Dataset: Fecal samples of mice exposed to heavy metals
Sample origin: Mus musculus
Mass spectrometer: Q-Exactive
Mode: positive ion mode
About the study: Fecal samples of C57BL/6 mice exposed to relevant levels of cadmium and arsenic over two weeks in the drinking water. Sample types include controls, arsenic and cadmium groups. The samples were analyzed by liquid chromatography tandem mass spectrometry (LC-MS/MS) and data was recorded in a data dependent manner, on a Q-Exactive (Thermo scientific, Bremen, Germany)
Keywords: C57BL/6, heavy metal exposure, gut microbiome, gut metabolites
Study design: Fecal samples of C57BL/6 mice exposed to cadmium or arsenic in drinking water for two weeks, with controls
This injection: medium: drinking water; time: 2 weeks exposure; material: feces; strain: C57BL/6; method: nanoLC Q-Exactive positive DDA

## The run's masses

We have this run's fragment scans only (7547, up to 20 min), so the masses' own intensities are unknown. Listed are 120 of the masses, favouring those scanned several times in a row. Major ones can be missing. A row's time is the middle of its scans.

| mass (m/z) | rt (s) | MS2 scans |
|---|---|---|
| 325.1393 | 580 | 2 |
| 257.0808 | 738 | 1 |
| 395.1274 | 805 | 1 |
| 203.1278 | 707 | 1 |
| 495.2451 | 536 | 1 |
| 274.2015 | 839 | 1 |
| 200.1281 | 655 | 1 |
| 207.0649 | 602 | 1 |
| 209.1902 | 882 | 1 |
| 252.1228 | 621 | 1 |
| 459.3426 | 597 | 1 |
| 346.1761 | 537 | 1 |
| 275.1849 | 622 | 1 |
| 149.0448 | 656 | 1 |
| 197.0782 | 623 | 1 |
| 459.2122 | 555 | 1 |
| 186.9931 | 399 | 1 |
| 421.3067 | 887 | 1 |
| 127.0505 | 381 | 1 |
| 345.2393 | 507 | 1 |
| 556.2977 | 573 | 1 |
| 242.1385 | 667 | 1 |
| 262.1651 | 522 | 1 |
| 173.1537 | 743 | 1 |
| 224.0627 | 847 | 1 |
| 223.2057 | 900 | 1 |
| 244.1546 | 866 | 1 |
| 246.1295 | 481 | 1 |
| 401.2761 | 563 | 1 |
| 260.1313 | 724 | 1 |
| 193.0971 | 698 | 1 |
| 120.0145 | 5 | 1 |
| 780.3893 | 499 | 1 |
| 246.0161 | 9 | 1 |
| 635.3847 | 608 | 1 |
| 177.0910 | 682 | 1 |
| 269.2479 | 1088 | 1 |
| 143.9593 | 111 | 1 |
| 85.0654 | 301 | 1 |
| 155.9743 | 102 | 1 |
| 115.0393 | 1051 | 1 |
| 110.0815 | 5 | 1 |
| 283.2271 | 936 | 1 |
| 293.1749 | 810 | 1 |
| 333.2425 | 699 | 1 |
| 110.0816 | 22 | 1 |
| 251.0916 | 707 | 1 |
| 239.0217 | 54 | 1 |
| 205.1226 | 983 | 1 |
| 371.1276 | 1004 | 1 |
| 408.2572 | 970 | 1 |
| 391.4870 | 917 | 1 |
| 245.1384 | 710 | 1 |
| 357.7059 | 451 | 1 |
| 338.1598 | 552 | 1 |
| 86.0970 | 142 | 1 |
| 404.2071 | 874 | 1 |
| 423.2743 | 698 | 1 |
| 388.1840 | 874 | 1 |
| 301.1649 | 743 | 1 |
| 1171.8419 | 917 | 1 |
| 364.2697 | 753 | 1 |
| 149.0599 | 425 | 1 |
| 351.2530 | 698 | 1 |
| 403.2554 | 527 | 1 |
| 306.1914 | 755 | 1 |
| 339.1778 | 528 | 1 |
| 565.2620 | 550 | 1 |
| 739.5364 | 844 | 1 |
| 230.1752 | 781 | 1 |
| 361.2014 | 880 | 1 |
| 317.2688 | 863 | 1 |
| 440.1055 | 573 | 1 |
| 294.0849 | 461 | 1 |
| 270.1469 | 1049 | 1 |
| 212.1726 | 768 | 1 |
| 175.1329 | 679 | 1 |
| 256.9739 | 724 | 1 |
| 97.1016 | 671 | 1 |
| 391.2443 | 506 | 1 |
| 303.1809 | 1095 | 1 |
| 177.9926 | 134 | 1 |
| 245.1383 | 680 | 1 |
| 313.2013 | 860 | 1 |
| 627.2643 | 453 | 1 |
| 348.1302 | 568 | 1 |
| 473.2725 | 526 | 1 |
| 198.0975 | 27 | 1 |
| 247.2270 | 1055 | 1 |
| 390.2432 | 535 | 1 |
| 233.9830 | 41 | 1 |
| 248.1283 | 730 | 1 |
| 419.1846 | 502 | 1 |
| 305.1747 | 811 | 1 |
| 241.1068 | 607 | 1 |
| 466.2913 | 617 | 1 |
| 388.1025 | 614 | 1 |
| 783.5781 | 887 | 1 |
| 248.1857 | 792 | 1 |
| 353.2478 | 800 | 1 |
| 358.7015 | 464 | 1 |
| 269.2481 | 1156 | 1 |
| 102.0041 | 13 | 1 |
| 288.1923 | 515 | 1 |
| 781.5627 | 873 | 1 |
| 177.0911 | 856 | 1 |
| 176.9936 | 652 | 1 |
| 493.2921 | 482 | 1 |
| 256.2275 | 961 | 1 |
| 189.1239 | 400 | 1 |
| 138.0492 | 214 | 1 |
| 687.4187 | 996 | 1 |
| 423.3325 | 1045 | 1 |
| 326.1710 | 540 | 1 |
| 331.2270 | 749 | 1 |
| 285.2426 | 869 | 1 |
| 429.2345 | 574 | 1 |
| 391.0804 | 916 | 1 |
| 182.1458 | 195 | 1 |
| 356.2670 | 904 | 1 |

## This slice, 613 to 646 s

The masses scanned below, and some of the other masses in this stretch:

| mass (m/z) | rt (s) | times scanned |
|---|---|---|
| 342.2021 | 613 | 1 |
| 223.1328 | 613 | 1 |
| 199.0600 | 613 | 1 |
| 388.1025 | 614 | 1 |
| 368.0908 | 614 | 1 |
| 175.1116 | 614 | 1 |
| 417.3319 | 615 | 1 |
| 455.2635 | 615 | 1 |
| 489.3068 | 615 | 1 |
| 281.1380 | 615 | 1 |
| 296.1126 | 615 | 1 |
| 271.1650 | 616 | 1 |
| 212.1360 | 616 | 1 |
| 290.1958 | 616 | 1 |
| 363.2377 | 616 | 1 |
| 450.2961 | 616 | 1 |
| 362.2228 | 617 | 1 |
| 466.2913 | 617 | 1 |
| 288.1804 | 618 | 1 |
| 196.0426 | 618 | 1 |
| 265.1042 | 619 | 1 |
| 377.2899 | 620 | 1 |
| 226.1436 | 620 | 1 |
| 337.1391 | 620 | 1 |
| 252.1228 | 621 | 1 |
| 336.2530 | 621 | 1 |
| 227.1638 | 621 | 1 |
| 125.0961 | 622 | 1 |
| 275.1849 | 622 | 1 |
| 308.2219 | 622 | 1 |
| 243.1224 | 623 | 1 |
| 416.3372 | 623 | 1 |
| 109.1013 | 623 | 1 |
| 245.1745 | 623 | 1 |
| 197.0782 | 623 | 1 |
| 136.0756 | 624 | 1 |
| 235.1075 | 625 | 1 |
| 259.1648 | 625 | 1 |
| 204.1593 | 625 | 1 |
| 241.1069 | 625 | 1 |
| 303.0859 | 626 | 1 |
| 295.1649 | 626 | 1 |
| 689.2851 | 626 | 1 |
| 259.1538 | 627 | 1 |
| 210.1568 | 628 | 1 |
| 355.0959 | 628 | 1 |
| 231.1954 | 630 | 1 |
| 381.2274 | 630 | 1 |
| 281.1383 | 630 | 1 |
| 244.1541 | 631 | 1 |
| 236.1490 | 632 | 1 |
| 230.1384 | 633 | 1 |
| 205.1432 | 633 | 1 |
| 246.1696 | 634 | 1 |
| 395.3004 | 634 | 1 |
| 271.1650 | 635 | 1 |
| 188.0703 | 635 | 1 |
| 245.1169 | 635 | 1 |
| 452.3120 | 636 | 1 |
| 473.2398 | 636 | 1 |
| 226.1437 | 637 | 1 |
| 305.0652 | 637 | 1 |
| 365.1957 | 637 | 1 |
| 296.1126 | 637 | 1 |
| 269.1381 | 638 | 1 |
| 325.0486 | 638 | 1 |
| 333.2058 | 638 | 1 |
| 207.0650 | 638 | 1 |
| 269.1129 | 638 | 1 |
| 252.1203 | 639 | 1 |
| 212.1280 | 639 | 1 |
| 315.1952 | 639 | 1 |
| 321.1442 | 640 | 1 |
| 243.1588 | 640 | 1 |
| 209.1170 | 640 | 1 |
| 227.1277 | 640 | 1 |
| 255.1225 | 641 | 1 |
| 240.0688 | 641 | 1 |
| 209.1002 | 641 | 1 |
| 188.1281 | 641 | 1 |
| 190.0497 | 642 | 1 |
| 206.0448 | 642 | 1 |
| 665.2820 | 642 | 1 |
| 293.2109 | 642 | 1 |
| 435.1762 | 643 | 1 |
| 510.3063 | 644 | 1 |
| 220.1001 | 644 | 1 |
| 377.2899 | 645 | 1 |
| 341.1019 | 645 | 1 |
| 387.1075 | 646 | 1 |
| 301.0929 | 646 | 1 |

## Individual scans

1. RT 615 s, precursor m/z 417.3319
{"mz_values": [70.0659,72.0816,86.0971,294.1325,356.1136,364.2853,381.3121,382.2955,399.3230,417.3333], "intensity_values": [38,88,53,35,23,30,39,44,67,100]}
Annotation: C22H45N2O5+; most likely C22H44N2O5 as [M+H]+. No structure assigned. Confidence 0.74.
Peak formulas, by exact mass:
  m/z 70.0659 C4H8N+
  m/z 72.0816 C4H10N+
  m/z 86.0971 C5H12N+
  m/z 364.2853 C22H38NO3+ loss of 2 H2O + NH3
  m/z 381.3121 C22H41N2O3+ loss of 2 H2O
  m/z 382.2955 C22H40NO4+ loss of H2O + NH3
  m/z 399.3230 C22H43N2O4+ loss of H2O
  m/z 417.3333 C22H45N2O5+ (precursor)

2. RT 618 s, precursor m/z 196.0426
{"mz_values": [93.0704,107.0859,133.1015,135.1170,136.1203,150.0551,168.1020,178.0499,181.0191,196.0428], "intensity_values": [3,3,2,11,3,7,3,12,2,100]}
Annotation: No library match. Formula: undetermined. Low-mass fragments fit 93.0704 C7H9+.

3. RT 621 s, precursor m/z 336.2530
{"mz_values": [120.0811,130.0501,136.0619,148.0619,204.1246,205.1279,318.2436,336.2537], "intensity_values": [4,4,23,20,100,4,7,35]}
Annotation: The ion is C20H34NO3+. This scan alone may not settle the call. Some main peaks are unassigned, so the spectrum may be mixed.

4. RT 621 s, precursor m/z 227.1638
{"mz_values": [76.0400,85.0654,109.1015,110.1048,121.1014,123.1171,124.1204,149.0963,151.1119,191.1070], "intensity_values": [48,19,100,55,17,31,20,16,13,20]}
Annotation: C13H23O3+; most likely C13H22O3 as [M+H]+. No structure assigned. Confidence 0.97.
Peak formulas, by exact mass:
  m/z 85.0654 C5H9O+
  m/z 109.1015 C8H13+
  m/z 121.1014 C9H13+
  m/z 123.1171 C9H15+
  m/z 149.0963 C10H13O+
  m/z 151.1119 C10H15O+ loss of C3H8O2

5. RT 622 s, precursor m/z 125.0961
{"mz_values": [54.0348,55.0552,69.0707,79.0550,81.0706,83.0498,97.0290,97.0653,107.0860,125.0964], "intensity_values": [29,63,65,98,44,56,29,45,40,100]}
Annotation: The ion is C8H13O+. Confidence 1.00.
Peak formulas, by exact mass:
  m/z 55.0552 C4H7+ loss of C4H6O
  m/z 69.0707 C5H9+ loss of C3H4O
  m/z 79.0550 C6H7+ loss of C2H6O
  m/z 81.0706 C6H9+ loss of C2H4O
  m/z 83.0498 C5H7O+ loss of C3H6
  m/z 97.0653 C6H9O+ loss of C2H4
  m/z 107.0860 C8H11+ loss of H2O
  m/z 125.0964 C8H13O+ (precursor)

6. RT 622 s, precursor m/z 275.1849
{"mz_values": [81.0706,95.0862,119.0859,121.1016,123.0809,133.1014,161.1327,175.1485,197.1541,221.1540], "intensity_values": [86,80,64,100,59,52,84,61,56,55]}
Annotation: C14H27O5+; most likely C14H26O5 as [M+H]+. No structure assigned. Confidence 0.95.
Peak formulas, by exact mass:
  m/z 81.0706 C6H9+
  m/z 95.0862 C7H11+
  m/z 119.0859 C9H11+
  m/z 121.1016 C9H13+
  m/z 123.0809 C8H11O+
  m/z 133.1014 C10H13+
  m/z 161.1327 C12H17+
  m/z 175.1485 C13H19+
  m/z 197.1541 C12H21O2+ loss of C2H6O3
  m/z 221.1540 C14H21O2+ loss of 3 H2O

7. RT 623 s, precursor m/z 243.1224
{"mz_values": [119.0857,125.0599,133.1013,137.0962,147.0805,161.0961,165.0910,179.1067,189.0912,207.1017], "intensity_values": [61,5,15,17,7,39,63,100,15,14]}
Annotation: The ion is C12H19O5+. Confidence 1.00.
Peak formulas, by exact mass:
  m/z 119.0857 C9H11+
  m/z 125.0599 C7H9O2+
  m/z 133.1013 C10H13+
  m/z 137.0962 C9H13O+
  m/z 147.0805 C10H11O+
  m/z 161.0961 C11H13O+
  m/z 165.0910 C10H13O2+ loss of C2H6O3
  m/z 179.1067 C11H15O2+ loss of CH2O2 + H2O
  m/z 189.0912 C12H13O2+ loss of 3 H2O
  m/z 207.1017 C12H15O3+ loss of 2 H2O

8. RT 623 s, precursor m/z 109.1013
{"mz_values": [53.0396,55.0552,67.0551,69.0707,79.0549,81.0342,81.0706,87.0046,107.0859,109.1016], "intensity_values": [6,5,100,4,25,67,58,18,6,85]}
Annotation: The ion is C8H13+. Confidence 0.97.
Peak formulas, by exact mass:
  m/z 53.0396 C4H5+ loss of C4H8
  m/z 55.0552 C4H7+ loss of C4H6
  m/z 67.0551 C5H7+ loss of C3H6
  m/z 69.0707 C5H9+ loss of C3H4
  m/z 79.0549 C6H7+ loss of C2H6
  m/z 81.0706 C6H9+ loss of C2H4
  m/z 109.1016 C8H13+ (precursor)

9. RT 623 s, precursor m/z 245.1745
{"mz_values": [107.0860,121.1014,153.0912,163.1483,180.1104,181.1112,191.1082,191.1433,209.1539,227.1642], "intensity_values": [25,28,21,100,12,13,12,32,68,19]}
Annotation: C13H25O4+ fits the precursor's mass; [M+H]+ of C13H24O4. Structure not assigned.
Peak formulas, by exact mass:
  m/z 107.0860 C8H11+
  m/z 121.1014 C9H13+
  m/z 163.1483 C12H19+
  m/z 191.1433 C13H19O+ loss of 3 H2O
  m/z 209.1539 C13H21O2+ loss of 2 H2O
  m/z 227.1642 C13H23O3+ loss of H2O

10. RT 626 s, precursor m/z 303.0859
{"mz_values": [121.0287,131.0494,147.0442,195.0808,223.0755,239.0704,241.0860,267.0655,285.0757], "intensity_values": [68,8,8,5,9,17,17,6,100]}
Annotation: C16H15O6+; most likely C16H14O6 as [M+H]+. No structure assigned. Confidence 0.86.
Peak formulas, by exact mass:
  m/z 121.0287 C7H5O2+
  m/z 131.0494 C9H7O+
  m/z 147.0442 C9H7O2+
  m/z 195.0808 C14H11O+
  m/z 223.0755 C15H11O2+ loss of CH4O4
  m/z 239.0704 C15H11O3+ loss of CH2O2 + H2O
  m/z 241.0860 C15H13O3+ loss of CH2O3
  m/z 267.0655 C16H11O4+ loss of 2 H2O
  m/z 285.0757 C16H13O5+ loss of H2O

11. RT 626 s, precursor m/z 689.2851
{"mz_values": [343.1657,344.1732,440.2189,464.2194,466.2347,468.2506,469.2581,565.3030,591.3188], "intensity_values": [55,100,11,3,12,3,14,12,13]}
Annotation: Ion formula probably C40H38N6NaO4+. This ion alone may not settle the call. Confidence 0.64.

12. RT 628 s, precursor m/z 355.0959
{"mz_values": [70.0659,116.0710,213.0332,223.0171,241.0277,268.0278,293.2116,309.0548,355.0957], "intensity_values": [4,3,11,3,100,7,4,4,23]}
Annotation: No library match. Ranked ion formulas (unconfirmed): C15H19N2O6S+, score 0.63. The first would be C15H18N2O6S as [M+H]+. Assuming C15H19N2O6S+: fragments: 268.0278 C11H10NO5S+, 241.0277 C9H9N2O4S+, 213.0332 C8H9N2O3S+.

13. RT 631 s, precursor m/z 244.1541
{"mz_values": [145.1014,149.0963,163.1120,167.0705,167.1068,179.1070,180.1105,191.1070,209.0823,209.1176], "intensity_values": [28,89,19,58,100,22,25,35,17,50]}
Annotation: Likely 12-hydroxyjasmonic acid, O=C(O)CC1CCC(=O)C1CC=CCCO or a close isomer (C12H18O4, [M+NH4]+). Confidence 0.71.
Peak formulas, by exact mass:
  m/z 145.1014 C11H13+
  m/z 149.0963 C10H13O+
  m/z 163.1120 C11H15O+
  m/z 167.0705 C9H11O3+
  m/z 167.1068 C10H15O2+ loss of C2H7NO2
  m/z 179.1070 C11H15O2+
  m/z 191.1070 C12H15O2+ loss of 2 H2O + NH3
  m/z 209.1176 C12H17O3+ loss of H2O + NH3
Chance of each structure for C12H18O4 [M+NH4]+:
  0.35 12-hydroxyjasmonic acid, O=C(O)CC1CCC(=O)C1CC=CCCO
  0.05 CC1=C(C)CC(CC(=O)O)C(CC(=O)O)C1
  0.03 4'-hydroxyjasmonic acid, CC(O)C=CCC1C(=O)CCC1CC(=O)O
  0.57 not listed

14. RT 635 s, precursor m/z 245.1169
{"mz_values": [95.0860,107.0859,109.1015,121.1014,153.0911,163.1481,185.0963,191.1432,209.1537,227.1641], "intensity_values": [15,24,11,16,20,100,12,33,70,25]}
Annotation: Ion formula probably C15H17O3+. This ion alone may not settle the call. Some main peaks are unassigned, so the spectrum may be mixed.

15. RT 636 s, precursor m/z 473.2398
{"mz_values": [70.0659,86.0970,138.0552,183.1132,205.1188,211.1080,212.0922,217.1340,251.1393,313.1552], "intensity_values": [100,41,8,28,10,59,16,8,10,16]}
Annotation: C24H33N4O6+; most likely C24H32N4O6 as [M+H]+. No structure assigned. Confidence 0.91.
Peak formulas, by exact mass:
  m/z 70.0659 C4H8N+
  m/z 86.0970 C5H12N+
  m/z 138.0552 C7H8NO2+
  m/z 183.1132 C9H15N2O2+
  m/z 205.1188 C8H17N2O4+
  m/z 211.1080 C10H15N2O3+
  m/z 212.0922 C10H14NO4+
  m/z 217.1340 C13H17N2O+
  m/z 251.1393 C13H19N2O3+
  m/z 313.1552 C18H21N2O3+

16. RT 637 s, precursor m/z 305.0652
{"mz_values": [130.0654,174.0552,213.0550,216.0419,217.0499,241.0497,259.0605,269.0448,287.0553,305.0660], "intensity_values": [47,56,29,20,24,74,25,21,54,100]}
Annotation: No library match. Formula: undetermined. Losses from the precursor: H2O to 287.0553, 2 H2O to 269.0448, CH2O2 to 259.0605, CH2O2 + H2O to 241.0497. Low-mass fragments fit 130.0654 C9H8N+. Often a marker: 130.0654 (indole methylene); isomers are possible.

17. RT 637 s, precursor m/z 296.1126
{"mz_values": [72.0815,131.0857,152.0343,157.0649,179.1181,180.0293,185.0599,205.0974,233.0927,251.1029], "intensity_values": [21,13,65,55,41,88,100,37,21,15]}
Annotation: C14H18NO6+; most likely C14H17NO6 as [M+H]+. No structure assigned. This scan alone may not settle the call. Confidence 0.82.
Peak formulas, by exact mass:
  m/z 72.0815 C4H10N+
  m/z 131.0857 C10H11+
  m/z 152.0343 C7H6NO3+
  m/z 157.0649 C11H9O+
  m/z 180.0293 C8H6NO4+
  m/z 185.0599 C12H9O2+

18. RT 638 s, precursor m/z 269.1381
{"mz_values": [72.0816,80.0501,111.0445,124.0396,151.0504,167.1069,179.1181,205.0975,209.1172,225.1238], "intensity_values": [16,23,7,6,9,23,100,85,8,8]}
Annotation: The ion is C14H21O5+. This scan alone may not settle the call. Some main peaks are unassigned, so the spectrum may be mixed.

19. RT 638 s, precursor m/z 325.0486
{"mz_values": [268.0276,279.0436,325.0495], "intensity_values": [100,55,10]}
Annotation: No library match. Ranked ion formulas (unconfirmed): C13H13N2O6S+, score 0.87. The first would be C13H12N2O6S as [M+H]+. Assuming C13H13N2O6S+: peaks explained: 279.0436 C12H11N2O4S+, 268.0276 C11H10NO5S+. Losses from the precursor: CH2O2 to 279.0436.

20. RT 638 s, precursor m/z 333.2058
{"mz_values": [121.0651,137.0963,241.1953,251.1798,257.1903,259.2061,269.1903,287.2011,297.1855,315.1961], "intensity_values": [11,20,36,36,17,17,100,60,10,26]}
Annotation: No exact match. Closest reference: a known compound, C=CC1(C)CC(O)C2(CCC3C(C)(C(=O)O)CCCC3(C)C2=O)C1 ([M+H]+ 335.2217), shifted by -2.0157 (-H2). (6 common, 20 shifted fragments) Likely C20H28O4, observed as [M+H]+. The link is tentative.
Peak formulas, by exact mass:
  m/z 121.0651 C8H9O+
  m/z 137.0963 C9H13O+
  m/z 241.1953 C18H25+ loss of C2H4O4
  m/z 251.1798 C19H23+
  m/z 269.1903 C19H25O+ loss of CH2O2 + H2O
  m/z 287.2011 C19H27O2+ loss of CH2O2
  m/z 297.1855 C20H25O2+ loss of 2 H2O
  m/z 315.1961 C20H27O3+ loss of H2O

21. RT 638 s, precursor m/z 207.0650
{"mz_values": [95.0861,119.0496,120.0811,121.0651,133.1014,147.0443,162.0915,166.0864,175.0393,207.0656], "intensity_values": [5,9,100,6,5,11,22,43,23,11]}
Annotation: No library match. Formula: undetermined. Losses from the precursor: CH4O to 175.0393, C2H4O2 to 147.0443. Low-mass fragments fit 121.0651 C8H9O+, 95.0861 C7H11+.

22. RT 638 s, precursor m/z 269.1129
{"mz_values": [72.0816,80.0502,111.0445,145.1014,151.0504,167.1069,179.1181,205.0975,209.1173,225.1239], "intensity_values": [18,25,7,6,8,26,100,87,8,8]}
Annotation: C12H17N2O5+; most likely C12H16N2O5 as [M+H]+. No structure assigned. Confidence 0.83.
Peak formulas, by exact mass:
  m/z 72.0816 C4H10N+
  m/z 80.0502 C5H6N+
  m/z 111.0445 C6H7O2+
  m/z 145.1014 C11H13+
  m/z 151.0504 C7H7N2O2+
  m/z 167.1069 C10H15O2+
  m/z 179.1181 C10H15N2O+ loss of C2H2O4
  m/z 205.0975 C11H13N2O2+ loss of CH2O2 + H2O
  m/z 225.1239 C11H17N2O3+ loss of CO2
Chance of each structure for C12H16N2O5 [M+H]+:
  0.22 CC(C)C(NC(=O)Cn1cccc1C(=O)O)C(=O)O (in silico)
  0.78 not listed

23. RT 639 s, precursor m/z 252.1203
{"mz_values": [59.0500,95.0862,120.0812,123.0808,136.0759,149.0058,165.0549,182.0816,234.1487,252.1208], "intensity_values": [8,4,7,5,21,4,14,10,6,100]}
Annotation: Ion formula probably C11H19NNaO4+. This ion alone may not settle the call. Confidence 0.55.
Peak formulas, by exact mass:
  m/z 59.0500 C3H7O+
  m/z 95.0862 C7H11+
  m/z 120.0812 C8H10N+
  m/z 123.0808 C8H11O+
  m/z 136.0759 C8H10NO+
  m/z 165.0549 C9H9O3+
  m/z 182.0816 C9H12NO3+
  m/z 252.1208 C11H19NNaO4+ (precursor)

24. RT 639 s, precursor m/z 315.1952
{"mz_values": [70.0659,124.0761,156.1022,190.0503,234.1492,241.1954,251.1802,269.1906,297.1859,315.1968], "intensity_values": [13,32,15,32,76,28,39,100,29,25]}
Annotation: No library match. Formula: undetermined. Losses from the precursor: H2O to 297.1859, CH2O2 to 269.1906, CH2O2 + H2O to 251.1802, C2H2O3 to 241.1954. Low-mass fragments fit 124.0761 C7H10NO+, 70.0659 C4H8N+.

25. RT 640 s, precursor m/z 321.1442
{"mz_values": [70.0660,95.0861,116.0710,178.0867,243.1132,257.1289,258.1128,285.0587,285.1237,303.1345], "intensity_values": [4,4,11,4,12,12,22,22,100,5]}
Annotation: C16H21N2O5+; most likely C16H20N2O5 as [M+H]+. No structure assigned. Confidence 0.86.
Peak formulas, by exact mass:
  m/z 70.0660 C4H8N+
  m/z 95.0861 C7H11+
  m/z 116.0710 C5H10NO2+
  m/z 178.0867 C10H12NO2+
  m/z 243.1132 C14H15N2O2+ loss of C2H6O3
  m/z 257.1289 C15H17N2O2+ loss of CH2O2 + H2O
  m/z 258.1128 C15H16NO3+ loss of CH5NO2
  m/z 285.1237 C16H17N2O3+ loss of 2 H2O
  m/z 303.1345 C16H19N2O4+ loss of H2O

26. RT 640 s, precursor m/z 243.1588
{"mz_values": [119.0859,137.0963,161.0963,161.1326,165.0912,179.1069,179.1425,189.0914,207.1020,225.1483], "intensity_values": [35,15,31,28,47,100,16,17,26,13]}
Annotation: C13H23O4+; most likely C13H22O4 as [M+H]+. No structure assigned. Confidence 0.80.
Peak formulas, by exact mass:
  m/z 119.0859 C9H11+
  m/z 137.0963 C9H13O+
  m/z 161.0963 C11H13O+
  m/z 161.1326 C12H17+
  m/z 165.0912 C10H13O2+
  m/z 179.1069 C11H15O2+
  m/z 225.1483 C13H21O3+ loss of H2O

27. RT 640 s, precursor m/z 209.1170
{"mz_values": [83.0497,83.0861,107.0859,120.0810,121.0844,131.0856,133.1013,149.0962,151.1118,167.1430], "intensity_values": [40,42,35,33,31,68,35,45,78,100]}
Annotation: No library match. Formula: undetermined. Losses from the precursor: C2H4O2 to 149.0962. Low-mass fragments fit 133.1013 C10H13+, 131.0856 C10H11+, 107.0859 C8H11+, 83.0861 C6H11+, 83.0497 C5H7O+.

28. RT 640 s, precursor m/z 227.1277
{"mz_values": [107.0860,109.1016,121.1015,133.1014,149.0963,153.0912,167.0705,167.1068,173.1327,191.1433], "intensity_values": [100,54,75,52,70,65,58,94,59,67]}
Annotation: C12H19O4+; most likely C12H18O4 as [M+H]+. No structure assigned. Confidence 0.89.
Peak formulas, by exact mass:
  m/z 107.0860 C8H11+
  m/z 109.1016 C8H13+
  m/z 121.1015 C9H13+
  m/z 133.1014 C10H13+ loss of C2H6O4
  m/z 149.0963 C10H13O+ loss of C2H6O3
  m/z 153.0912 C9H13O2+ loss of C3H6O2
  m/z 167.0705 C9H11O3+ loss of C3H8O
  m/z 167.1068 C10H15O2+ loss of C2H4O2

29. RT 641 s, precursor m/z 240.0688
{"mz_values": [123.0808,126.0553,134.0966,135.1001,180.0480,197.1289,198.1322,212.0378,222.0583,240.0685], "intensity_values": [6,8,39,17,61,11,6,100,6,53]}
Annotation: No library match. Ranked ion formulas (unconfirmed): C11H14NO3S+, score 0.85. The first would be C11H13NO3S as [M+H]+. Assuming C11H14NO3S+: fragments: 222.0583 C11H12NO2S+, 212.0378 C9H10NO3S+, 180.0480 C9H10NOS+, 134.0966 C9H12N+, 126.0553 C6H8NO2+, 123.0808 C8H11O+. Losses from the precursor: C2H4 to 212.0378, C2H4O2 to 180.0480.

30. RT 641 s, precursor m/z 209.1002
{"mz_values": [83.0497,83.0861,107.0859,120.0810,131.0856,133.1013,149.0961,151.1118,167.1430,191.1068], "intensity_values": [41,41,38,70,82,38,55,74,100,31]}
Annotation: Ion formula probably C11H14NO3+. What was isolated is the M+1 isotope of that ion. Confidence 0.80.

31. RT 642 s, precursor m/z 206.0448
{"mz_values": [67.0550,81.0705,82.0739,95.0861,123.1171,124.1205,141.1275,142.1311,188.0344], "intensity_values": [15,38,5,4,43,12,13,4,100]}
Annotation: C10H8NO4+; most likely C10H7NO4 as [M+H]+. No structure assigned.

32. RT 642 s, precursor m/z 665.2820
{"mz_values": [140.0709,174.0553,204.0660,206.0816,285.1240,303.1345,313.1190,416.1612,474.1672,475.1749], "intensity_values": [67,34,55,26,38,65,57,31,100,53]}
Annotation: Ion formula probably C34H41N4O10+. Confidence 0.56.
Peak formulas, by exact mass:
  m/z 140.0709 C7H10NO2+
  m/z 174.0553 C10H8NO2+
  m/z 204.0660 C11H10NO3+
  m/z 206.0816 C11H12NO3+
  m/z 285.1240 C16H17N2O3+
  m/z 303.1345 C16H19N2O4+
  m/z 313.1190 C17H17N2O4+
  m/z 416.1612 C24H22N3O4+
  m/z 474.1672 C26H24N3O6+

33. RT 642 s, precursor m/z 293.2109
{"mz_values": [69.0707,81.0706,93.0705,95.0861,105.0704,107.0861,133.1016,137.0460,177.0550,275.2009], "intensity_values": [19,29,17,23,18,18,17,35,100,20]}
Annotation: The ion is C18H29O3+. Confidence 0.99.
Peak formulas, by exact mass:
  m/z 69.0707 C5H9+
  m/z 81.0706 C6H9+
  m/z 93.0705 C7H9+
  m/z 95.0861 C7H11+
  m/z 105.0704 C8H9+
  m/z 107.0861 C8H11+
  m/z 133.1016 C10H13+
  m/z 275.2009 C18H27O2+ loss of H2O

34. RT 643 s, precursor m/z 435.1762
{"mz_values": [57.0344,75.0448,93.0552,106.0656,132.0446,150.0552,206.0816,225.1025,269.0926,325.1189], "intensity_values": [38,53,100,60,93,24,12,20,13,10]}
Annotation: C21H27N2O8+; most likely C21H26N2O8 as [M+H]+. No structure assigned. Confidence 0.85.
Peak formulas, by exact mass:
  m/z 57.0344 C3H5O+
  m/z 75.0448 C3H7O2+
  m/z 93.0552 C3H9O3+
  m/z 106.0656 C7H8N+
  m/z 132.0446 C8H6NO+
  m/z 150.0552 C8H8NO2+
  m/z 206.0816 C11H12NO3+
  m/z 225.1025 C14H13N2O+
  m/z 269.0926 C15H13N2O3+
  m/z 325.1189 C18H17N2O4+
Chance of each structure for C21H26N2O8 [M+H]+:
  0.20 O=C(Nc1ccc(Cc2ccc(NC(=O)OCC(O)CO)cc2)cc1)OCC(O)CO (in silico)
  0.03 O=C(Nc1ccc(Cc2ccc(NC(=O)OC(CO)CO)cc2)cc1)OC(CO)CO
  0.77 not listed

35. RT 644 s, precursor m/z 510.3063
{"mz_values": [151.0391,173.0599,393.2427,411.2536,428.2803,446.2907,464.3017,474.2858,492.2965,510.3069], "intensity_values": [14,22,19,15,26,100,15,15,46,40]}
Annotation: Level 4: C27H44NO8+.
Peak formulas, by exact mass:
  m/z 151.0391 C8H7O3+
  m/z 173.0599 C11H9O2+
  m/z 393.2427 C26H33O3+
  m/z 411.2536 C26H35O4+
  m/z 428.2803 C26H38NO4+
  m/z 446.2907 C26H40NO5+ loss of CH2O2 + H2O
  m/z 464.3017 C26H42NO6+ loss of CH2O2
  m/z 474.2858 C27H40NO6+ loss of 2 H2O
  m/z 492.2965 C27H42NO7+ loss of H2O
  m/z 510.3069 C27H44NO8+ (precursor)

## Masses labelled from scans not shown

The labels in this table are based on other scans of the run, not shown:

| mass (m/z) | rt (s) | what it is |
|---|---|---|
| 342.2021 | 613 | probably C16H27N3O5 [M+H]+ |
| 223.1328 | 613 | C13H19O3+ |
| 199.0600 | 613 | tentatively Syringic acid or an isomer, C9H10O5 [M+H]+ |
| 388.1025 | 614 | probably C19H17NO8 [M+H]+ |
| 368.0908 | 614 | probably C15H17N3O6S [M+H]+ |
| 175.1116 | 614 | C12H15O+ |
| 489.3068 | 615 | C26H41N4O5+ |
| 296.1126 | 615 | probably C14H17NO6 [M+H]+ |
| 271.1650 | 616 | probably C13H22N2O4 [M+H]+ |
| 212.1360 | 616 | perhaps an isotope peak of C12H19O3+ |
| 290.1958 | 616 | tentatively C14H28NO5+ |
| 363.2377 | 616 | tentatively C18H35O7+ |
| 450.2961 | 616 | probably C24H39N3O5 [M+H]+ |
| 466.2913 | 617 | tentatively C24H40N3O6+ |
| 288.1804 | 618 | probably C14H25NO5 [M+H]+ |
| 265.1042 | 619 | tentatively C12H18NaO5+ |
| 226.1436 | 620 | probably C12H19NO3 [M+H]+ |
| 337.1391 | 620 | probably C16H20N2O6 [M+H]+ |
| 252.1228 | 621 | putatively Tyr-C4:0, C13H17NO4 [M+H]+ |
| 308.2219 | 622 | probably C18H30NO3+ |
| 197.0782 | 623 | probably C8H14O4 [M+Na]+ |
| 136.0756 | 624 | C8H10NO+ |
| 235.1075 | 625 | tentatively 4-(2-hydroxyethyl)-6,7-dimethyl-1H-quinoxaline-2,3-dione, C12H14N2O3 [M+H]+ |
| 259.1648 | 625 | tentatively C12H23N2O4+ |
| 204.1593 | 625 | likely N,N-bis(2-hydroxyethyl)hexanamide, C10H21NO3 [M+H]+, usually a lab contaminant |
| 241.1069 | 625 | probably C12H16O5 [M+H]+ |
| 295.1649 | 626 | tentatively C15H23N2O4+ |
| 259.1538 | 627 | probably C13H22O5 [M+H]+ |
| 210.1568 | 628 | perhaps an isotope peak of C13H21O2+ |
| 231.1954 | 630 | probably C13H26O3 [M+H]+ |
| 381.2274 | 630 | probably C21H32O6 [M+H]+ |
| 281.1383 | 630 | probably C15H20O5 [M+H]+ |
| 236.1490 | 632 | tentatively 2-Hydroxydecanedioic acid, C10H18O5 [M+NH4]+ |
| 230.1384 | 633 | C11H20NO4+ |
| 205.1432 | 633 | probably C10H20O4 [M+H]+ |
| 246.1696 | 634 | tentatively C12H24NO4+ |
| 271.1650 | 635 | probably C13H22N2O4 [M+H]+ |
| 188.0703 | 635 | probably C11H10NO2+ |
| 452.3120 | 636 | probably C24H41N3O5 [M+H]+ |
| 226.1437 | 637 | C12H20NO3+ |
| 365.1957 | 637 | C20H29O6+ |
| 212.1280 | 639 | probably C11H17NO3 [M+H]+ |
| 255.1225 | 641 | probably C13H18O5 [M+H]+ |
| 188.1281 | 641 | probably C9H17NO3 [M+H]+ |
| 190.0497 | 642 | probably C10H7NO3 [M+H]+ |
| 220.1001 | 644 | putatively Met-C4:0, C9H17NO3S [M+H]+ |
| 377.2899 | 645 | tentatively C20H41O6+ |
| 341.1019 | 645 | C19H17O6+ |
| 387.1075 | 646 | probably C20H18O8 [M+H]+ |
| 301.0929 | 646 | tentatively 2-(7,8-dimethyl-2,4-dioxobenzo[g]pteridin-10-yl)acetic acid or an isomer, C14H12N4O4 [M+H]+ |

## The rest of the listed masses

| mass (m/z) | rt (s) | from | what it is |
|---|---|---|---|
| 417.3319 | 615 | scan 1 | probably C22H44N2O5 [M+H]+ |
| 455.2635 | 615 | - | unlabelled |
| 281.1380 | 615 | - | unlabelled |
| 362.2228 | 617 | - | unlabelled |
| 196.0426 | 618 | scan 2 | unlabelled |
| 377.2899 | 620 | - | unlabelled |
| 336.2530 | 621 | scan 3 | probably C20H34NO3+ (the spectrum may be mixed) |
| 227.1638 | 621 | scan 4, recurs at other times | probably C13H22O3 [M+H]+ (perhaps background, or a peak's tail) |
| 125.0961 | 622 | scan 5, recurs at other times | C8H13O+ (perhaps background, or a peak's tail) |
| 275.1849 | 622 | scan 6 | probably C14H26O5 [M+H]+ |
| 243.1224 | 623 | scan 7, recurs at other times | C12H19O5+ (perhaps background, or a peak's tail) |
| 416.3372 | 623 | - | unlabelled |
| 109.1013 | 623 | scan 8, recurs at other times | C8H13+ (perhaps background, or a peak's tail) |
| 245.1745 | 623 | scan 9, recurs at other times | probably C13H24O4 [M+H]+ (perhaps background, or a peak's tail) |
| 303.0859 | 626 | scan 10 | probably C16H14O6 [M+H]+ |
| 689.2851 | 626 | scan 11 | tentatively C40H38N6NaO4+ |
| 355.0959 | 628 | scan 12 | unlabelled |
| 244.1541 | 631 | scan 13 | likely 12-hydroxyjasmonic acid or an isomer, C12H18O4 [M+NH4]+ |
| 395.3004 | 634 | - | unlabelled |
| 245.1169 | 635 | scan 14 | tentatively C15H17O3+ (the spectrum may be mixed) |
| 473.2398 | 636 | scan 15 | probably C24H32N4O6 [M+H]+ |
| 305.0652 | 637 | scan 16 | unlabelled |
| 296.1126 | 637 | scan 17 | probably C14H17NO6 [M+H]+ |
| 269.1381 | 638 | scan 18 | probably C14H21O5+ (the spectrum may be mixed) |
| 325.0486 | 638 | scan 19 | unlabelled |
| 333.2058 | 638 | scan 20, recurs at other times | probably C20H28O4 [M+H]+ (perhaps background, or a peak's tail) |
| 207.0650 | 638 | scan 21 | unlabelled |
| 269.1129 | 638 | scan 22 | probably C12H16N2O5 [M+H]+ |
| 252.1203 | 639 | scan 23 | tentatively C11H19NNaO4+ |
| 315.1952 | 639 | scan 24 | unlabelled |
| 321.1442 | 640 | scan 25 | probably C16H20N2O5 [M+H]+ |
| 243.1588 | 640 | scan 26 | probably C13H22O4 [M+H]+ |
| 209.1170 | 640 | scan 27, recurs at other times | unlabelled (perhaps background, or a peak's tail) |
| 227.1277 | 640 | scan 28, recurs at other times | probably C12H18O4 [M+H]+ (perhaps background, or a peak's tail) |
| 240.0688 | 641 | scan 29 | unlabelled |
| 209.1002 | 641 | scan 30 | perhaps an isotope peak of C11H14NO3+ |
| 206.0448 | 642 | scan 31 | probably C10H7NO4 [M+H]+ |
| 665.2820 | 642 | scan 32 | tentatively C34H41N4O10+ |
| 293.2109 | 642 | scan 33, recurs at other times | C18H29O3+ (perhaps background, or a peak's tail) |
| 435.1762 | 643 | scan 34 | probably C21H26N2O8 [M+H]+ |
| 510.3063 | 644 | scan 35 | C27H44NO8+ |